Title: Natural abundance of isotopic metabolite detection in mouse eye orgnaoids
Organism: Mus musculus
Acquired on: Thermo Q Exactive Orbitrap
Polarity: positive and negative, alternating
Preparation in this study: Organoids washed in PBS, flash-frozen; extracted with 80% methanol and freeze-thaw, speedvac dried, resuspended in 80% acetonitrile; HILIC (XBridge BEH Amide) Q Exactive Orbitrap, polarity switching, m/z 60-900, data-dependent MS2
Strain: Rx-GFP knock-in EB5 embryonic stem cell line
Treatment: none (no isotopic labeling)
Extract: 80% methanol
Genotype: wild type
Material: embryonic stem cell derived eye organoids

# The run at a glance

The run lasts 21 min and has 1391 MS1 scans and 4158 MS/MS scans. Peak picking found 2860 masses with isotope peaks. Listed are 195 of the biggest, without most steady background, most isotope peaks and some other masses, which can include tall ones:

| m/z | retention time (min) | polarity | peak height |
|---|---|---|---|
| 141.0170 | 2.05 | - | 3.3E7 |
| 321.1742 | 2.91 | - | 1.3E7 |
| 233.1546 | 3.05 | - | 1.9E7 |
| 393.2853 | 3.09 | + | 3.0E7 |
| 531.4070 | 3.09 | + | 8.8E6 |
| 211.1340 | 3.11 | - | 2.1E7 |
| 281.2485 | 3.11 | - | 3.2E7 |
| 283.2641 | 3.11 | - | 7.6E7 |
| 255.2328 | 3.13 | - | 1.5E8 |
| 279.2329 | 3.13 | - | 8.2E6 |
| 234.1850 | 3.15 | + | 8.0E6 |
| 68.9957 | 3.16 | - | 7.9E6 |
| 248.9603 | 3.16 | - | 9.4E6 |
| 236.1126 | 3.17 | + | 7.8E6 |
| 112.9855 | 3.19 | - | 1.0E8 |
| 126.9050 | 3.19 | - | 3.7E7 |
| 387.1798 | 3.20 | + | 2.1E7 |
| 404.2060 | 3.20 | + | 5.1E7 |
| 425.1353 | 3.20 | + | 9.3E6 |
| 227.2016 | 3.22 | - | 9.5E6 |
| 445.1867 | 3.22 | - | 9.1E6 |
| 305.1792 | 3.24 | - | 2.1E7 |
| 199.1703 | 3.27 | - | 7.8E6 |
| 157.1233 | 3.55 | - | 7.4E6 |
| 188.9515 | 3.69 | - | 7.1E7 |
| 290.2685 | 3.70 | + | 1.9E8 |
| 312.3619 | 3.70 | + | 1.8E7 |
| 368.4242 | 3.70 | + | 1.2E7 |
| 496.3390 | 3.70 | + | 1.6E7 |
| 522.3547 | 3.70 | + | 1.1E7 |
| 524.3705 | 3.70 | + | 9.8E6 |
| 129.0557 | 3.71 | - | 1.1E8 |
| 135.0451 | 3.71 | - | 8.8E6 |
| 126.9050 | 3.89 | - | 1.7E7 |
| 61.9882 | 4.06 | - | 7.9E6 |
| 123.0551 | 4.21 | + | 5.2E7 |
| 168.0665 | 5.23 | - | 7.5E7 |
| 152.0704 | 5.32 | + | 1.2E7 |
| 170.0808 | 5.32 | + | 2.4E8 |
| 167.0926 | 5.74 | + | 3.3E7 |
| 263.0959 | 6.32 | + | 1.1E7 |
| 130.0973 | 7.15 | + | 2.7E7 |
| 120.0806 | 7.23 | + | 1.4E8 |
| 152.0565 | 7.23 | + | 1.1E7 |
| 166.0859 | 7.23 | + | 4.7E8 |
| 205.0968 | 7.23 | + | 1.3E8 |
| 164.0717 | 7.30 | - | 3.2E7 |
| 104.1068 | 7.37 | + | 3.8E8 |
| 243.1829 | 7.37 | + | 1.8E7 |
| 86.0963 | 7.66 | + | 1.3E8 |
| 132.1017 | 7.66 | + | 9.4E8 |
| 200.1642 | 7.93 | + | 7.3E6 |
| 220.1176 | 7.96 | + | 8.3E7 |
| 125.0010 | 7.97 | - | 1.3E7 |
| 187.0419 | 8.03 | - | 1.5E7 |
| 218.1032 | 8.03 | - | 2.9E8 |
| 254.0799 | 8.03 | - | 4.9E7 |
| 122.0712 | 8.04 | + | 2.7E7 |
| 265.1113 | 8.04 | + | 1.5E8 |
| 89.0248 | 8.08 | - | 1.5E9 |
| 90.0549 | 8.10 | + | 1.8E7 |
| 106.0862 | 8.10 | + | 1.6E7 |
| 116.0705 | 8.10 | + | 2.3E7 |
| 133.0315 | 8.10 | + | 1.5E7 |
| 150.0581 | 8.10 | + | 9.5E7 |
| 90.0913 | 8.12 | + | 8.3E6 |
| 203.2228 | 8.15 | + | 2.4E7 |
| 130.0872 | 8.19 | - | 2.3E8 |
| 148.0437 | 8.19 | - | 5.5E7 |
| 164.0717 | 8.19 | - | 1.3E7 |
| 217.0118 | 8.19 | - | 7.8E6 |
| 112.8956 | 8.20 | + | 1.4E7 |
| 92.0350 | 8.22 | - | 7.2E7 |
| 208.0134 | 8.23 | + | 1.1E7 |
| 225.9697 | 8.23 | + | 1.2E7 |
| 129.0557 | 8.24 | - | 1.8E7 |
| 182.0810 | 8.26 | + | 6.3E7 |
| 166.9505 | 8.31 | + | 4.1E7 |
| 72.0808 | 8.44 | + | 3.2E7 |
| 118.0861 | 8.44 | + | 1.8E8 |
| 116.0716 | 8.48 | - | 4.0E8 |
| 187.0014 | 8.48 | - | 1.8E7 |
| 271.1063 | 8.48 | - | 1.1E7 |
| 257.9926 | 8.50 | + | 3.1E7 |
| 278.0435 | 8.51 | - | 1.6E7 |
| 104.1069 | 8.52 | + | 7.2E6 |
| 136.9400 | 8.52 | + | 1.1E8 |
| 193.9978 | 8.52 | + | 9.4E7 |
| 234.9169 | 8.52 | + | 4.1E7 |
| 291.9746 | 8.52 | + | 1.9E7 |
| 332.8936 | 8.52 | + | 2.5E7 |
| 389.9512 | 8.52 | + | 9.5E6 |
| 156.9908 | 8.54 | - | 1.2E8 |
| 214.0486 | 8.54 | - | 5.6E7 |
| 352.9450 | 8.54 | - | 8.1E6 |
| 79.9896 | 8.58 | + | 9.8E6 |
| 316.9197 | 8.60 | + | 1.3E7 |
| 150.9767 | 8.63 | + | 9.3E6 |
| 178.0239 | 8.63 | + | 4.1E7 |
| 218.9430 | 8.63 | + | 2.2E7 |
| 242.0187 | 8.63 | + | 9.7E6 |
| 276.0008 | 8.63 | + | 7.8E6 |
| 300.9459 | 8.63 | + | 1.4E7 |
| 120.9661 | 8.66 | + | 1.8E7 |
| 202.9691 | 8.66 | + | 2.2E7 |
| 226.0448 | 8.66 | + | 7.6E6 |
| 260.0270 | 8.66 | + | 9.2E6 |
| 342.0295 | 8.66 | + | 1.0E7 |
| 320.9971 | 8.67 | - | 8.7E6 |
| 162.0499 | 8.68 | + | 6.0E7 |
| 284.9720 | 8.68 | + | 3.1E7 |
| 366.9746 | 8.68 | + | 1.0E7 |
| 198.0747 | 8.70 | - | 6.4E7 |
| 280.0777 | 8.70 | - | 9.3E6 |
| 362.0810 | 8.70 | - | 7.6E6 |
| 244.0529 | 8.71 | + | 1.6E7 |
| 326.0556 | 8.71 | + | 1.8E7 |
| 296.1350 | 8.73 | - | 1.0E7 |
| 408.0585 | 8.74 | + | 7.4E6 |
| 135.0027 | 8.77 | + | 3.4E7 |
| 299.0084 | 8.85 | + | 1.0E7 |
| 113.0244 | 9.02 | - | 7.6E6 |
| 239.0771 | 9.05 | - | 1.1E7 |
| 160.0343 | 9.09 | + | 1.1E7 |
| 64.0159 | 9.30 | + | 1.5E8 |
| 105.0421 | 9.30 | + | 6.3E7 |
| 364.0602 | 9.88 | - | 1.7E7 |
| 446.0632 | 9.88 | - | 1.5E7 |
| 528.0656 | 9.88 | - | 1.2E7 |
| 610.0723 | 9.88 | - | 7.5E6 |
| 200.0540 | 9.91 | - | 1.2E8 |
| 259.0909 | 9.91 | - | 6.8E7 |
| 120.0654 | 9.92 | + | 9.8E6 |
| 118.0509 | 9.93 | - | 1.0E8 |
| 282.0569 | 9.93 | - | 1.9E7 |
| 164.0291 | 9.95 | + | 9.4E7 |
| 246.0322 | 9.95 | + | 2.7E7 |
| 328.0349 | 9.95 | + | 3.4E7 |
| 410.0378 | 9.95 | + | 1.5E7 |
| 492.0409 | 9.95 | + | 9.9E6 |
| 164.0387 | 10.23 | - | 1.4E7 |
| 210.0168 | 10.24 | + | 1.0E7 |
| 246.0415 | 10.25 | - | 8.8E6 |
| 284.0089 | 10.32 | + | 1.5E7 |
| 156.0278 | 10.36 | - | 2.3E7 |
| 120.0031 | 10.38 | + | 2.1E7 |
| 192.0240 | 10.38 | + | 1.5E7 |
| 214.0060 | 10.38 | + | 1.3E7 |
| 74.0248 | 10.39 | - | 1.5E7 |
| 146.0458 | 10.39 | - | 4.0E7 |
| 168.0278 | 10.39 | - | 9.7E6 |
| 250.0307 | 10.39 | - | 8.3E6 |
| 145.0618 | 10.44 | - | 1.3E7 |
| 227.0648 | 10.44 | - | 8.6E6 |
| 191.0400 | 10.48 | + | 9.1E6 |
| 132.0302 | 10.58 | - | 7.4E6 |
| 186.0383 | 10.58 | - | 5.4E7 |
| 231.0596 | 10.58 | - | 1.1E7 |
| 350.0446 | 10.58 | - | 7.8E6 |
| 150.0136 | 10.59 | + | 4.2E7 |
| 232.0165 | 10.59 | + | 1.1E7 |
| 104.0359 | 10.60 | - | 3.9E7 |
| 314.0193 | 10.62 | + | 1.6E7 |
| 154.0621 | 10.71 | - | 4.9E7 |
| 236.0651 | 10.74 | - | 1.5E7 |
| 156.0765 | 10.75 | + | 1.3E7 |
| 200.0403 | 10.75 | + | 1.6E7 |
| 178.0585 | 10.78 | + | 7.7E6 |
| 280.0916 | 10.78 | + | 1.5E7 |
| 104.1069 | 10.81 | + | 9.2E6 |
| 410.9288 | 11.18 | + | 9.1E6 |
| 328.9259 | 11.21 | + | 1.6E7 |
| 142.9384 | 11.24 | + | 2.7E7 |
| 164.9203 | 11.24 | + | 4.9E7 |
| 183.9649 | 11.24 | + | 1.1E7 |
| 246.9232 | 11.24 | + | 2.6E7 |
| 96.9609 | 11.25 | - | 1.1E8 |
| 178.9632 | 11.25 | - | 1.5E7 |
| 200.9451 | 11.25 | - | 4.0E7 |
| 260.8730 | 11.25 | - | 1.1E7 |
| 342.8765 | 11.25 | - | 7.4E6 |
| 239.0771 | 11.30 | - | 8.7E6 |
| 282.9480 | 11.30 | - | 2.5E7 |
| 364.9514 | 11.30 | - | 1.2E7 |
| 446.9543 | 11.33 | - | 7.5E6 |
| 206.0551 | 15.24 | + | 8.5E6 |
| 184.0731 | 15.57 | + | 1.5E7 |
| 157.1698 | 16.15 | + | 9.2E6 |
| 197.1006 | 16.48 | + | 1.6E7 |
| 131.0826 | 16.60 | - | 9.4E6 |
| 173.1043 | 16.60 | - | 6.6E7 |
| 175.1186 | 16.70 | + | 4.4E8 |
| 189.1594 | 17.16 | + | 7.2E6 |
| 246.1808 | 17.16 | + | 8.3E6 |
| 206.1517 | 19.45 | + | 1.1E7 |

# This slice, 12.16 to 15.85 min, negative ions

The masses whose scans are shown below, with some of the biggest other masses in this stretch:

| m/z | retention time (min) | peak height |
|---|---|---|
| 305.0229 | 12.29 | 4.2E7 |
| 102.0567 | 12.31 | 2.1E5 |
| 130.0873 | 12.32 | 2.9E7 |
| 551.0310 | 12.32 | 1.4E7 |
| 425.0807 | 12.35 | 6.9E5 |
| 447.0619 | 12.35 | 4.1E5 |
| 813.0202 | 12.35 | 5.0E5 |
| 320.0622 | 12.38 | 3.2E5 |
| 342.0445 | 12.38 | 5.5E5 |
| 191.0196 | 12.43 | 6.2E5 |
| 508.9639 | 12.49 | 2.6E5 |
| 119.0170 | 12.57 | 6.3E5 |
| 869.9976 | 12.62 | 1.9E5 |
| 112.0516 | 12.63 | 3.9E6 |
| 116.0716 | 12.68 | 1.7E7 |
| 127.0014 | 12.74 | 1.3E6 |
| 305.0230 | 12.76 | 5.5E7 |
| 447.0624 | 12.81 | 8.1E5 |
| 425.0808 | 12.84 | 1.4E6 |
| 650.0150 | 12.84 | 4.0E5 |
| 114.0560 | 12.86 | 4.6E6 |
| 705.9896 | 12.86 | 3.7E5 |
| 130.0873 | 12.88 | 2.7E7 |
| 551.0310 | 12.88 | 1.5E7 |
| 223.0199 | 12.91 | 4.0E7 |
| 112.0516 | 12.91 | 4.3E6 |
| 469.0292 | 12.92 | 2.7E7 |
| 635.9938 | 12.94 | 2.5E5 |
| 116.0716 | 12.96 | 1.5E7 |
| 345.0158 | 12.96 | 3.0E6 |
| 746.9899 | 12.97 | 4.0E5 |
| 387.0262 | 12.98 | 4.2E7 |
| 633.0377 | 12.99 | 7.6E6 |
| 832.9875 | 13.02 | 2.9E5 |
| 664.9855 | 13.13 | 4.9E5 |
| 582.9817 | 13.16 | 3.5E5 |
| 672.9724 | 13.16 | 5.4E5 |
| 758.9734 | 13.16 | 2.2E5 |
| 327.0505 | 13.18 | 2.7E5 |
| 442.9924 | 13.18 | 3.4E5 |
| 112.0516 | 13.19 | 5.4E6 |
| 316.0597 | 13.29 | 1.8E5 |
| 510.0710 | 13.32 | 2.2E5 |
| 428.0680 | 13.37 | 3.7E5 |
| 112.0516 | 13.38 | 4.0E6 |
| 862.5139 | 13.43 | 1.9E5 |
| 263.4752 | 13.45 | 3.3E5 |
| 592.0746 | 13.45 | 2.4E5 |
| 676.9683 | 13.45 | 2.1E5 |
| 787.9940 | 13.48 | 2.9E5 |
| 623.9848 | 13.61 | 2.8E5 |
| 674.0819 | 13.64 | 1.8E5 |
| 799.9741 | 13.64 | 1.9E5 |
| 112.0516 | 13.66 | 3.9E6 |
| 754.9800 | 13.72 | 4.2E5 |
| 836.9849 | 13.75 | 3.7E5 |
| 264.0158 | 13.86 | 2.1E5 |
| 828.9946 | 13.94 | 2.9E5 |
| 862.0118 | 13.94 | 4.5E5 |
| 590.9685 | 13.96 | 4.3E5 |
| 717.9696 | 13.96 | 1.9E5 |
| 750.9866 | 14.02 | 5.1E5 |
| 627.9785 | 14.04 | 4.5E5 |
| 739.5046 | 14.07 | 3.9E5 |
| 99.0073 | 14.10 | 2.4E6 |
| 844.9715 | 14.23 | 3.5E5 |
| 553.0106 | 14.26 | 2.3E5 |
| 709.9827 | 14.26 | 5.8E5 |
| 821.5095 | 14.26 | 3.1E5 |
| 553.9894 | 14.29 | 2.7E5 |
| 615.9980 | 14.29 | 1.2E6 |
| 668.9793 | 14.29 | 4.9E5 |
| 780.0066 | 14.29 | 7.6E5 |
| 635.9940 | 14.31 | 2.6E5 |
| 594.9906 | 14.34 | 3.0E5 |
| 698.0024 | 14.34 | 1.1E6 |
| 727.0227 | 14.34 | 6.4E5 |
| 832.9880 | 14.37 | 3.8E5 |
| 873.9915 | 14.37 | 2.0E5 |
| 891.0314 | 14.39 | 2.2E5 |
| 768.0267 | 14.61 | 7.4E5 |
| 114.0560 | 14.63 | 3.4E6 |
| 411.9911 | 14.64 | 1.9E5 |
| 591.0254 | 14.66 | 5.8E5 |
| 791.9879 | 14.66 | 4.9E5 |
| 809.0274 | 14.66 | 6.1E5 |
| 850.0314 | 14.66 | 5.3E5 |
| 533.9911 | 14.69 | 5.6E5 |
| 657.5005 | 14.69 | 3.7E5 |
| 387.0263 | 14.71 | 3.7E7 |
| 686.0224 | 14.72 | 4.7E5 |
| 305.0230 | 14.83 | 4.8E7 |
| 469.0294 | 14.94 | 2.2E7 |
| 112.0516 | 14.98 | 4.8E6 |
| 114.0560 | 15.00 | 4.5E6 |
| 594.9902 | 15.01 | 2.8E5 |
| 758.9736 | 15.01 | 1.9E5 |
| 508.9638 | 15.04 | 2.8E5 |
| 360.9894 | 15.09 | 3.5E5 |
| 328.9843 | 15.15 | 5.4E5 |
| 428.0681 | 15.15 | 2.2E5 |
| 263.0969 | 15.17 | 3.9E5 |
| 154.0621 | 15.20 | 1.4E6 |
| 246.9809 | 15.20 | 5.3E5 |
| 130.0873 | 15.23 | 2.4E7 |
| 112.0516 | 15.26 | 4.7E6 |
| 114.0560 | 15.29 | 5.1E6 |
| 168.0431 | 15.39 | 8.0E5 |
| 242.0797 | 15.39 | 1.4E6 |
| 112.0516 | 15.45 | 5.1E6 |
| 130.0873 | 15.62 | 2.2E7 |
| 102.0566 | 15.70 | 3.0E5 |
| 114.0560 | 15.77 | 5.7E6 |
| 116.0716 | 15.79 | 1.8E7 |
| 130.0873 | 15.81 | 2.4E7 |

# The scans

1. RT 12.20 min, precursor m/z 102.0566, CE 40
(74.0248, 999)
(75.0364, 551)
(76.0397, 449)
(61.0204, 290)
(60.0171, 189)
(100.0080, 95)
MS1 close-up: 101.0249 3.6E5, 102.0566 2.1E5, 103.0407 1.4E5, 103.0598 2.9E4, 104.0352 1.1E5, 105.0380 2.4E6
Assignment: Mass differences fit C2H4 to 74.0248. Small ions: 74.0248 C2H4NO2-. Possible markers: 74.0248 (glycinate). Formula: undetermined. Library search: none.

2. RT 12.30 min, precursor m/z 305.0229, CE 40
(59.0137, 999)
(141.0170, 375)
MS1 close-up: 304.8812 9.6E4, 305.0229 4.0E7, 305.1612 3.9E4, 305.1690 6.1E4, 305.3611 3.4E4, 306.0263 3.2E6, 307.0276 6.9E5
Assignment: Likely salt cluster ion: C8H12O8Na3-. (p = 0.97)

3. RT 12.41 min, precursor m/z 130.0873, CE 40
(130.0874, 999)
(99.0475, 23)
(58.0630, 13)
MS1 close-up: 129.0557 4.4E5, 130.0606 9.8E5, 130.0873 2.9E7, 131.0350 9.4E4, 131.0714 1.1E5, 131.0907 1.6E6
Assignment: Ion formula probably C6H12NO2-. This scan alone may not settle the call.

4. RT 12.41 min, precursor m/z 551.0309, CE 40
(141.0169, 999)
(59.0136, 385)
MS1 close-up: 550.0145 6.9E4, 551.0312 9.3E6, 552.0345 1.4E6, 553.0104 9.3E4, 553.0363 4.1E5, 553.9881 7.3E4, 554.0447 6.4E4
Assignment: Likely salt cluster ion: C14H21O14Na6-. (p = 0.94)

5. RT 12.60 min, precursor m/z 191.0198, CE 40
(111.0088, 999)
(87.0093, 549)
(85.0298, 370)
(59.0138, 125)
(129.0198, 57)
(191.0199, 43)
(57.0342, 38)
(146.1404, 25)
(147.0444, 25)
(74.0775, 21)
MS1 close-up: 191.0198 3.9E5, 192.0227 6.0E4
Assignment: Citric acid, C6H8O7, [M-H]-, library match (level 2). SMILES O=C(O)CC(O)(CC(=O)O)C(=O)O.
Annotated peaks:
- 191.0199 C6H7O7- precursor
- 129.0198 C5H5O4- loss of CH2O3
- 111.0088 C5H3O3- loss of CH4O4
- 87.0093 C3H3O3-
- 85.0298 C4H5O2-
- 59.0138 C2H3O2- acetate or sugar cross-ring ion
- 57.0342 C3H5O-

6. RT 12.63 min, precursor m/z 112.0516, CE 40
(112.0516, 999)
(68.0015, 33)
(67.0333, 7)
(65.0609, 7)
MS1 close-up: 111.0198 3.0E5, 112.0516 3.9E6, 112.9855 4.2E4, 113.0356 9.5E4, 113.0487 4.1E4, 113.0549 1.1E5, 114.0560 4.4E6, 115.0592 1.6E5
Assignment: The ion is C4H6N3O-. (p = 0.96).
Annotated peaks:
- 112.0516 C4H6N3O- precursor
- 68.0015 C2N2O-•

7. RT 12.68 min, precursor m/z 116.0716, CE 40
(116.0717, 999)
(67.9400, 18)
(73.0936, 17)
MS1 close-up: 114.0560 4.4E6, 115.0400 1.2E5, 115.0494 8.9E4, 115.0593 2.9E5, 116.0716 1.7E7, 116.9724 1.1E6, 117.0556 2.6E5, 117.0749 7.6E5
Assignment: The ion is C5H10NO2-. This scan alone may not settle the call.

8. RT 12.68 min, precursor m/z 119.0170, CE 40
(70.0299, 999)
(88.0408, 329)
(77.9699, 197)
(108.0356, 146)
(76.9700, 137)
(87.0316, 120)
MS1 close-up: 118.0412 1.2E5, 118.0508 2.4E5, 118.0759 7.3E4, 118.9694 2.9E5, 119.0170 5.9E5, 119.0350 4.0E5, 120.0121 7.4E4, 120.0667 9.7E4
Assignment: Formula: undetermined. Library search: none. The spectrum may be mixed.

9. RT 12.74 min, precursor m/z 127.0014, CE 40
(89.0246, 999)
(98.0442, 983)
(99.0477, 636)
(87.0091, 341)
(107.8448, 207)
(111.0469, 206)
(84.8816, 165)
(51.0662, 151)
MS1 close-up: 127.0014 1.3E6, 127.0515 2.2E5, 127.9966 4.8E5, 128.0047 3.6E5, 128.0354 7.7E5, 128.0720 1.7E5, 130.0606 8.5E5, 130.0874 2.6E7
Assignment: Small ions: 87.0091 C3H3O3-. Formula: undetermined. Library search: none.

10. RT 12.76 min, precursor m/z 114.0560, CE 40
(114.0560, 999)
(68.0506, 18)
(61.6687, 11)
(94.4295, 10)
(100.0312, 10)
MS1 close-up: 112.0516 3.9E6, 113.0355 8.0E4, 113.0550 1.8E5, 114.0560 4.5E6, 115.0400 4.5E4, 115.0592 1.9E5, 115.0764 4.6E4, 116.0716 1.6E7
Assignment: The ion is C5H8NO2-. This scan alone may not settle the call.

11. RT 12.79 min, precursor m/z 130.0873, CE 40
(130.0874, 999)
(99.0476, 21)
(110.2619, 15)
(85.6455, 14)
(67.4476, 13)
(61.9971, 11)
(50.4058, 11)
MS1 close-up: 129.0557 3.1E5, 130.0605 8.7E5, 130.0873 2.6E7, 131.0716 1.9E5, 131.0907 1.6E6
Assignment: The ion is C6H12NO2-. This scan alone may not settle the call.

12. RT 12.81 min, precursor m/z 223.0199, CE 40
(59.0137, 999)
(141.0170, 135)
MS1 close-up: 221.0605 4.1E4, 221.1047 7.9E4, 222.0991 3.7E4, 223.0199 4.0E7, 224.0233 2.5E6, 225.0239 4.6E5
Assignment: Likely salt cluster ion: C6H9O6Na2-. (p = 0.97)

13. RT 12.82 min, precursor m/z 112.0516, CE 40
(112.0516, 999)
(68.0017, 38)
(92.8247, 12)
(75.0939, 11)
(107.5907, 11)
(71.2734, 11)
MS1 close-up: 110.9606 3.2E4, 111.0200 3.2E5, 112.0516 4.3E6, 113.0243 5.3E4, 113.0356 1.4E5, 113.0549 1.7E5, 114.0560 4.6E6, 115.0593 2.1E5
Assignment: The ion is C4H6N3O-.

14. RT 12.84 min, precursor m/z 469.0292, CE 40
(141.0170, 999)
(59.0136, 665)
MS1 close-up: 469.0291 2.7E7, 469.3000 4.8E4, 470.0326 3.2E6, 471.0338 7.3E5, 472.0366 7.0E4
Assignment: Likely salt cluster ion: C12H18O12Na5-. (p = 0.92)

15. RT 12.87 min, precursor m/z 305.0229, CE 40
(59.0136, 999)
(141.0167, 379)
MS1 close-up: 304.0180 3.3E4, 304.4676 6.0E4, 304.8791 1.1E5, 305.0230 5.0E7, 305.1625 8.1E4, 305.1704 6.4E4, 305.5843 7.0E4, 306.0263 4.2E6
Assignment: Likely salt cluster ion: C8H12O8Na3-. (p = 0.97)

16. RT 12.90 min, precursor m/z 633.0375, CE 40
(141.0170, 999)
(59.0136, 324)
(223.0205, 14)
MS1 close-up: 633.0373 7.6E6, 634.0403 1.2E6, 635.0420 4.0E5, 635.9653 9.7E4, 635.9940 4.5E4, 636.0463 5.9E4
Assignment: Likely salt cluster ion: C16H24O16Na7-. (p = 0.83)

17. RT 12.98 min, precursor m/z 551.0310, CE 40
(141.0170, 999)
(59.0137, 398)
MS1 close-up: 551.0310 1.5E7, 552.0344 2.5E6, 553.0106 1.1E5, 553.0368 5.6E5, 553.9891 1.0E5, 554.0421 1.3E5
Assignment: Likely salt cluster ion: C14H21O14Na6-. (p = 0.94)

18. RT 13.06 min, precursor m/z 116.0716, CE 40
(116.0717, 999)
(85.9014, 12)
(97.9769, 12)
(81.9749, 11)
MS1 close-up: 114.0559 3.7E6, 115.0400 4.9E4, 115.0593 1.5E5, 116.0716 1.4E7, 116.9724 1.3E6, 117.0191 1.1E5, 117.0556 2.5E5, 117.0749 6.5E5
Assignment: The ion is C5H10NO2-.

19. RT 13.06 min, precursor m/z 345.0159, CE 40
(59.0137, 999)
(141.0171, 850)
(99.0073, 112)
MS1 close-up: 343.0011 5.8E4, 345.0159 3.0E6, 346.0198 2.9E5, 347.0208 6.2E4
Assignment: Likely salt cluster ion: C8H13O9Na4-. (p = 0.91)

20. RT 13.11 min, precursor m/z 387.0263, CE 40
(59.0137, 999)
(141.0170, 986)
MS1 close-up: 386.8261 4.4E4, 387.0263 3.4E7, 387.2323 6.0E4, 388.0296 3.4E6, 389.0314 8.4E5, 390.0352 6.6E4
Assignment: Likely salt cluster ion: C10H15O10Na4-. (p = 0.95)

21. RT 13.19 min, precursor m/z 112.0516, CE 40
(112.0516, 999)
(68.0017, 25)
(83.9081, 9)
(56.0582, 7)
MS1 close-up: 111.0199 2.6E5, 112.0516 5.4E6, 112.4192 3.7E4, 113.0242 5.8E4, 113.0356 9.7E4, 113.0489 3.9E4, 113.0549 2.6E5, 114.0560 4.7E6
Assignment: The ion is C4H6N3O-. (p = 0.95).
Annotated peaks:
- 112.0516 C4H6N3O- precursor
- 68.0017 C2N2O-•

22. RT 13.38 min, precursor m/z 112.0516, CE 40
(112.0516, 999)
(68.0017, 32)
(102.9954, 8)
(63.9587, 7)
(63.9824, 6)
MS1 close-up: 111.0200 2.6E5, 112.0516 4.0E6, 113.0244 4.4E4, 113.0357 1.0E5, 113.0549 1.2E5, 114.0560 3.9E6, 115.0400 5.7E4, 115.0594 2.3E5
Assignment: The ion is C4H6N3O-. (p = 0.91).
Annotated peaks:
- 112.0516 C4H6N3O- precursor
- 68.0017 C2N2O-•

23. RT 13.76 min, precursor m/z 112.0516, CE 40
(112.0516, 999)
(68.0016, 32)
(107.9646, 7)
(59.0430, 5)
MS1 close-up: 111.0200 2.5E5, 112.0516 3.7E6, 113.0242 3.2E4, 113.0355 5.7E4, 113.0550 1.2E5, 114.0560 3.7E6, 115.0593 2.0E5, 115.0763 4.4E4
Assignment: The ion is C4H6N3O-. (p = 0.93).
Annotated peaks:
- 112.0516 C4H6N3O- precursor
- 68.0016 C2N2O-•

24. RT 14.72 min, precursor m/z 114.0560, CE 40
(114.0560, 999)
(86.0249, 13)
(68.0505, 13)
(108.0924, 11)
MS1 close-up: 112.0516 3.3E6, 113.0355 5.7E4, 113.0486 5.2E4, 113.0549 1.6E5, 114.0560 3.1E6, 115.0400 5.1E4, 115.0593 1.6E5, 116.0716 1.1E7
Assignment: The ion is C5H8NO2-. (p = 1.00).
Annotated peaks:
- 114.0560 C5H8NO2- precursor
- 86.0249 C3H4NO2- loss of C2H4
- 68.0505 C4H6N- loss of CH2O2

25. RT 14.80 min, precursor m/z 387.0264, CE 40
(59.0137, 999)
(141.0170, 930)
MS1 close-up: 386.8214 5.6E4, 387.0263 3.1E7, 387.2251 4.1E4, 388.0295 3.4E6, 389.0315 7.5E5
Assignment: Likely salt cluster ion: C10H15O10Na4-. (p = 0.95)

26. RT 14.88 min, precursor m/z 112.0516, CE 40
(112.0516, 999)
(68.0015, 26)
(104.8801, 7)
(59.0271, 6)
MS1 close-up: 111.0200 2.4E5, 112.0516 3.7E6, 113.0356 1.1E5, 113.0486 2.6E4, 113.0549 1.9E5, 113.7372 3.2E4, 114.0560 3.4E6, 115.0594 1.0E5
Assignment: The ion is C4H6N3O-. (p = 0.94).
Annotated peaks:
- 112.0516 C4H6N3O- precursor
- 68.0015 C2N2O-•

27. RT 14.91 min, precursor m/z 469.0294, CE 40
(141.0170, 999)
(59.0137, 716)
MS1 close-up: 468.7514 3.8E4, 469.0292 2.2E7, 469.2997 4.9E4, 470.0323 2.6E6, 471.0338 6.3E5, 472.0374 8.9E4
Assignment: Likely salt cluster ion: C12H18O12Na5-. (p = 0.92)

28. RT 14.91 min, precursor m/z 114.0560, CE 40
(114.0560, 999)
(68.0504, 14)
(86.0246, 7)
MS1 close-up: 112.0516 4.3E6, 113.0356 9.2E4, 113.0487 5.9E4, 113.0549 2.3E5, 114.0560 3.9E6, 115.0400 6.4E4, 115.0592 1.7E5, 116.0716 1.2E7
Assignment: The ion is C5H8NO2-. (p = 1.00). Likely class: Carboxylic acids and derivatives.
Annotated peaks:
- 114.0560 C5H8NO2- precursor
- 86.0246 C3H4NO2- loss of C2H4
- 68.0504 C4H6N- loss of CH2O2

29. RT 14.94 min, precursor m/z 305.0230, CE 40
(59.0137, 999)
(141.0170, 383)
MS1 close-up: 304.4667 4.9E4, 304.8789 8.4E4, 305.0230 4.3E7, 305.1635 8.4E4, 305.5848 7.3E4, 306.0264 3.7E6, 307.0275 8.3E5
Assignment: Likely salt cluster ion: C8H12O8Na3-. (p = 0.97)

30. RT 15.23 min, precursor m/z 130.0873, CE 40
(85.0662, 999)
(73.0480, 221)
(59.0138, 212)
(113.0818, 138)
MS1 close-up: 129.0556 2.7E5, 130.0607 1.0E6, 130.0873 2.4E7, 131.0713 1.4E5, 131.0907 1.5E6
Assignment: The ion is C6H12NO2-. (p = 1.00).
Annotated peaks:
- 85.0662 C5H9O- loss of CH3NO
- 59.0138 C2H3O2- loss of C4H9N

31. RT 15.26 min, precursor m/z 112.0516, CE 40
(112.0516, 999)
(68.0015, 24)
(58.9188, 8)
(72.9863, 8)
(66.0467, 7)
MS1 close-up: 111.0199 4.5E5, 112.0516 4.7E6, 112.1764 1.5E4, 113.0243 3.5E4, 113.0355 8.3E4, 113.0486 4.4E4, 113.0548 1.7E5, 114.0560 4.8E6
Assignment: The ion is C4H6N3O-. (p = 0.93).
Annotated peaks:
- 112.0516 C4H6N3O- precursor
- 68.0015 C2N2O-•

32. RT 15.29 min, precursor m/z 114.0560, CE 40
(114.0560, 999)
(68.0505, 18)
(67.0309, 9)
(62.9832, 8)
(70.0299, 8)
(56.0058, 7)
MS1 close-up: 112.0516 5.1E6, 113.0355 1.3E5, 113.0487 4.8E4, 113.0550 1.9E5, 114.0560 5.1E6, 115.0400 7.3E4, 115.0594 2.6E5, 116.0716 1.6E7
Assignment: The ion is C5H8NO2-. (p = 1.00).
Annotated peaks:
- 114.0560 C5H8NO2- precursor
- 70.0299 C3H4NO- loss of C2H4O
- 68.0505 C4H6N- loss of CH2O2

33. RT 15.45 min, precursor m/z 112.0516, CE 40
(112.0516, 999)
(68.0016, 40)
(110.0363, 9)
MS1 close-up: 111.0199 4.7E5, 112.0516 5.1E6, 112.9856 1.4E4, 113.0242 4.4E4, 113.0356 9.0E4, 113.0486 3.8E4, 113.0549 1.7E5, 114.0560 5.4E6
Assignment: The ion is C4H6N3O-. (p = 1.00).
Annotated peaks:
- 112.0516 C4H6N3O- precursor
- 68.0016 C2N2O-•

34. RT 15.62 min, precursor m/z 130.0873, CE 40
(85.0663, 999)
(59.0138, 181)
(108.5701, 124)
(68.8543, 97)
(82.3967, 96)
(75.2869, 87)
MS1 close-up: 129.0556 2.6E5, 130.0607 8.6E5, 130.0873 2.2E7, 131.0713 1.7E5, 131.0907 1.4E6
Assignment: The ion is C6H12NO2-. (p = 1.00).
Annotated peaks:
- 85.0663 C5H9O- loss of CH3NO
- 59.0138 C2H3O2- loss of C4H9N

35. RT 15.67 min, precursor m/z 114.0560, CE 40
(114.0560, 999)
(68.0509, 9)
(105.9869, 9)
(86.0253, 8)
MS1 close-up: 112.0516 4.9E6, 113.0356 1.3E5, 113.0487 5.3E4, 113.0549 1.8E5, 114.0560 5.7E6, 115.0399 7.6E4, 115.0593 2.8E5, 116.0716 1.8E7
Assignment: The ion is C5H8NO2-. (p = 1.00).
Annotated peaks:
- 114.0560 C5H8NO2- precursor
- 86.0253 C3H4NO2- loss of C2H4
- 68.0509 C4H6N- loss of CH2O2

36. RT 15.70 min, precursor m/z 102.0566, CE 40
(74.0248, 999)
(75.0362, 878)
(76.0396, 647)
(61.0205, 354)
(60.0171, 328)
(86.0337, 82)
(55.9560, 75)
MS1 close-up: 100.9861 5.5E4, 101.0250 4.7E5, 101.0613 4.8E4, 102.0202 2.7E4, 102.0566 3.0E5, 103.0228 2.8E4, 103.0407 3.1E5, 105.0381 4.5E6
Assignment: Mass differences fit C2H4 to 74.0248. Small ions: 74.0248 C2H4NO2-. Possible markers: 74.0248 (glycinate). Formula: undetermined. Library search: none.

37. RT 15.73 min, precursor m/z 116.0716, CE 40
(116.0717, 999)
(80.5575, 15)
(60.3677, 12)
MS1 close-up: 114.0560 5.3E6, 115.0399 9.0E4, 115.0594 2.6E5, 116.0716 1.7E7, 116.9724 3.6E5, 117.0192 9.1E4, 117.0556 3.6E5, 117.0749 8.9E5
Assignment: The ion is C5H10NO2-. This scan alone may not settle the call.

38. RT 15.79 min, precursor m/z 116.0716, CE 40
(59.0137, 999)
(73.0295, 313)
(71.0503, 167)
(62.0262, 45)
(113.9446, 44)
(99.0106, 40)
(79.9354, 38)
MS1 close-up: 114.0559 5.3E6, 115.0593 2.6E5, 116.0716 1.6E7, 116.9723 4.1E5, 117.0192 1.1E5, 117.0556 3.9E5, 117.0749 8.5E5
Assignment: The ion is C5H10NO2-. (p = 1.00). Likely class: Carboxylic acids and derivatives.
Annotated peaks:
- 73.0295 C3H5O2- loss of C2H5N
- 71.0503 C4H7O- loss of CH3NO
- 59.0137 C2H3O2- loss of C3H7N

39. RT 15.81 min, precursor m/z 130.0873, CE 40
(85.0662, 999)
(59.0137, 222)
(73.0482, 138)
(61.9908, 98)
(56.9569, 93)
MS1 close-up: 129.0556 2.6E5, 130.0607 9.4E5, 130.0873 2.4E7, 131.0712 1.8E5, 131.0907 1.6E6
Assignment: The ion is C6H12NO2-. (p = 1.00).
Annotated peaks:
- 85.0662 C5H9O- loss of CH3NO
- 59.0137 C2H3O2- loss of C4H9N

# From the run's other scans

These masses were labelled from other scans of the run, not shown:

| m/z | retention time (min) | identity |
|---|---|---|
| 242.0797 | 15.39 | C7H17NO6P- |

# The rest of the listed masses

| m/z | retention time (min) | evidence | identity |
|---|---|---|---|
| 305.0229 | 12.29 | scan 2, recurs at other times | probably a salt cluster ion (perhaps background, or a peak's tail) |
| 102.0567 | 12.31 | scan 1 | unknown |
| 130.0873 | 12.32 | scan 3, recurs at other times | tentatively C6H12NO2- (perhaps background, or a peak's tail) |
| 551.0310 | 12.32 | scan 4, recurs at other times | probably a salt cluster ion (perhaps background, or a peak's tail) |
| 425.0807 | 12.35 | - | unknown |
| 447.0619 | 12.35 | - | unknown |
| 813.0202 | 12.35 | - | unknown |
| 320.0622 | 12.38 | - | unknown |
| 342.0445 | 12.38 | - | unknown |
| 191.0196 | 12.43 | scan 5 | putatively Citric acid, C6H8O7 [M-H]- |
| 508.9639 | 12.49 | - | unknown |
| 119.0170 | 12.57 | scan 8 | unknown |
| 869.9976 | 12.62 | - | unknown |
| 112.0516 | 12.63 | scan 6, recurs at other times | C4H6N3O- (perhaps background, or a peak's tail) |
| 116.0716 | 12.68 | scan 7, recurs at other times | probably C5H10NO2- (perhaps background, or a peak's tail) |
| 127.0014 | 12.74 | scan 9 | unknown |
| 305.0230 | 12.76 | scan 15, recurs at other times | probably a salt cluster ion (perhaps background, or a peak's tail) |
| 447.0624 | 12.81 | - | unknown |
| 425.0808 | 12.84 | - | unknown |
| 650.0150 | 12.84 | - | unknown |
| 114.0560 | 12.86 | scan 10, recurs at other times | probably C5H8NO2- (perhaps background, or a peak's tail) |
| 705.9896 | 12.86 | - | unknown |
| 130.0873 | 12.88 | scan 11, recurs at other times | probably C6H12NO2- (perhaps background, or a peak's tail) |
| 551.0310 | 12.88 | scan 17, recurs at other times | probably a salt cluster ion (perhaps background, or a peak's tail) |
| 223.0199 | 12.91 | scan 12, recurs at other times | probably a salt cluster ion (perhaps background, or a peak's tail) |
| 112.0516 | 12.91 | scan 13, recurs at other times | probably C4H6N3O- (perhaps background, or a peak's tail) |
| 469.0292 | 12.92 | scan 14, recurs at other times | probably a salt cluster ion (perhaps background, or a peak's tail) |
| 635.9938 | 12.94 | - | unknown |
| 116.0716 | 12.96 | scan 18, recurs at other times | probably C5H10NO2- (perhaps background, or a peak's tail) |
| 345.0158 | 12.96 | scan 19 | probably a salt cluster ion |
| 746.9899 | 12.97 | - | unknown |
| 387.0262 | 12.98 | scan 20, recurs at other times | probably a salt cluster ion (perhaps background, or a peak's tail) |
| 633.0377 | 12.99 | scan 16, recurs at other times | probably a salt cluster ion (perhaps background, or a peak's tail) |
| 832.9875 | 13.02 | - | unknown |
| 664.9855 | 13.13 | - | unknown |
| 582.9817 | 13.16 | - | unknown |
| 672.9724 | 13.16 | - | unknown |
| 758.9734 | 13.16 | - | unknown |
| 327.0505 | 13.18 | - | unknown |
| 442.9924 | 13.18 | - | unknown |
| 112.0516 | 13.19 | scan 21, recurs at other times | C4H6N3O- (perhaps background, or a peak's tail) |
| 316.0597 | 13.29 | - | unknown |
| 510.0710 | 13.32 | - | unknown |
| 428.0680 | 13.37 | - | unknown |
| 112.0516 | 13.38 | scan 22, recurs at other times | C4H6N3O- (perhaps background, or a peak's tail) |
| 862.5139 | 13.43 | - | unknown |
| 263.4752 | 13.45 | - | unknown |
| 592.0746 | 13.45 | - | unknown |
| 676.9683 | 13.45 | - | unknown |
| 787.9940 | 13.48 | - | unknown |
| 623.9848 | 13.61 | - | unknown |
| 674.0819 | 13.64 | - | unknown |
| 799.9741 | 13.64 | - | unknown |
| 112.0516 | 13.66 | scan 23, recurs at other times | C4H6N3O- (perhaps background, or a peak's tail) |
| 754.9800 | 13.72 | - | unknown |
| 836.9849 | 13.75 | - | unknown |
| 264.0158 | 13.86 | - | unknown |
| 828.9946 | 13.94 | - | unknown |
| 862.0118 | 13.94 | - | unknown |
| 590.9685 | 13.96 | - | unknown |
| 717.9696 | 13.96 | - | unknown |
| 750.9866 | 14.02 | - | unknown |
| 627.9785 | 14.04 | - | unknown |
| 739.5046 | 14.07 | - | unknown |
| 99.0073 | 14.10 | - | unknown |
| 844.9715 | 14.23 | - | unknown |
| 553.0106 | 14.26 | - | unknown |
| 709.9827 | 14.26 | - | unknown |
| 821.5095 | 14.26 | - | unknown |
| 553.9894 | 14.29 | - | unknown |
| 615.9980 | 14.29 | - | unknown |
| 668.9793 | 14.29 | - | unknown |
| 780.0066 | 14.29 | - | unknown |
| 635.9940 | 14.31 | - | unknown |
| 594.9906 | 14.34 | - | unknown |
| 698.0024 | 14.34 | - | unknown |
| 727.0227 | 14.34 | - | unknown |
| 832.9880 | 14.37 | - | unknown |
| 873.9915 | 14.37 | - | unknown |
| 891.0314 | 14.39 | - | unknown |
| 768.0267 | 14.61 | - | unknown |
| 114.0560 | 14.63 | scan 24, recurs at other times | C5H8NO2- (perhaps background, or a peak's tail) |
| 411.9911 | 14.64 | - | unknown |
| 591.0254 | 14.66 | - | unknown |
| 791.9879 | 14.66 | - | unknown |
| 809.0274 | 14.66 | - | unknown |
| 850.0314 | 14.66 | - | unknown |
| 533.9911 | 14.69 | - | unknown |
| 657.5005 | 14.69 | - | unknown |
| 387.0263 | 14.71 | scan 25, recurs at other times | probably a salt cluster ion (perhaps background, or a peak's tail) |
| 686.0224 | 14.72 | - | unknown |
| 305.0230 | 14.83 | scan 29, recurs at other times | probably a salt cluster ion (perhaps background, or a peak's tail) |
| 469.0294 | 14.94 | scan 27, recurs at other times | probably a salt cluster ion (perhaps background, or a peak's tail) |
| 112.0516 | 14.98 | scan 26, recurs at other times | C4H6N3O- (perhaps background, or a peak's tail) |
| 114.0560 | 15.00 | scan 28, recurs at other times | C5H8NO2- (perhaps background, or a peak's tail) |
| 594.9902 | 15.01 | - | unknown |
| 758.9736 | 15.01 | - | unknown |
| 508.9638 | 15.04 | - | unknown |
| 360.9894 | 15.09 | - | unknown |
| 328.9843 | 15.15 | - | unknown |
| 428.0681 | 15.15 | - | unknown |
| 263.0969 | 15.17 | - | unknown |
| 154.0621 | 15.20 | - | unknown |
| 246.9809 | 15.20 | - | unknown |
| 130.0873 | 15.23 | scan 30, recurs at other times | C6H12NO2- (perhaps background, or a peak's tail) |
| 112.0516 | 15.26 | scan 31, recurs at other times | C4H6N3O- (perhaps background, or a peak's tail) |
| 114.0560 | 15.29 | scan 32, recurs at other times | C5H8NO2- (perhaps background, or a peak's tail) |
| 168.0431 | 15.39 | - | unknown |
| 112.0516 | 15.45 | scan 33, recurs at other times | C4H6N3O- (perhaps background, or a peak's tail) |
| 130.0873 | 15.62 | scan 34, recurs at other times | C6H12NO2- (perhaps background, or a peak's tail) |
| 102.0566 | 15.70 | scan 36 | unknown |
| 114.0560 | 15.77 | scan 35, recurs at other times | C5H8NO2- (perhaps background, or a peak's tail) |
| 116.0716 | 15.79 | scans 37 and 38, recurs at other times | probably C5H10NO2- (perhaps background, or a peak's tail) |
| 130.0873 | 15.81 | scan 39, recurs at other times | C6H12NO2- (perhaps background, or a peak's tail) |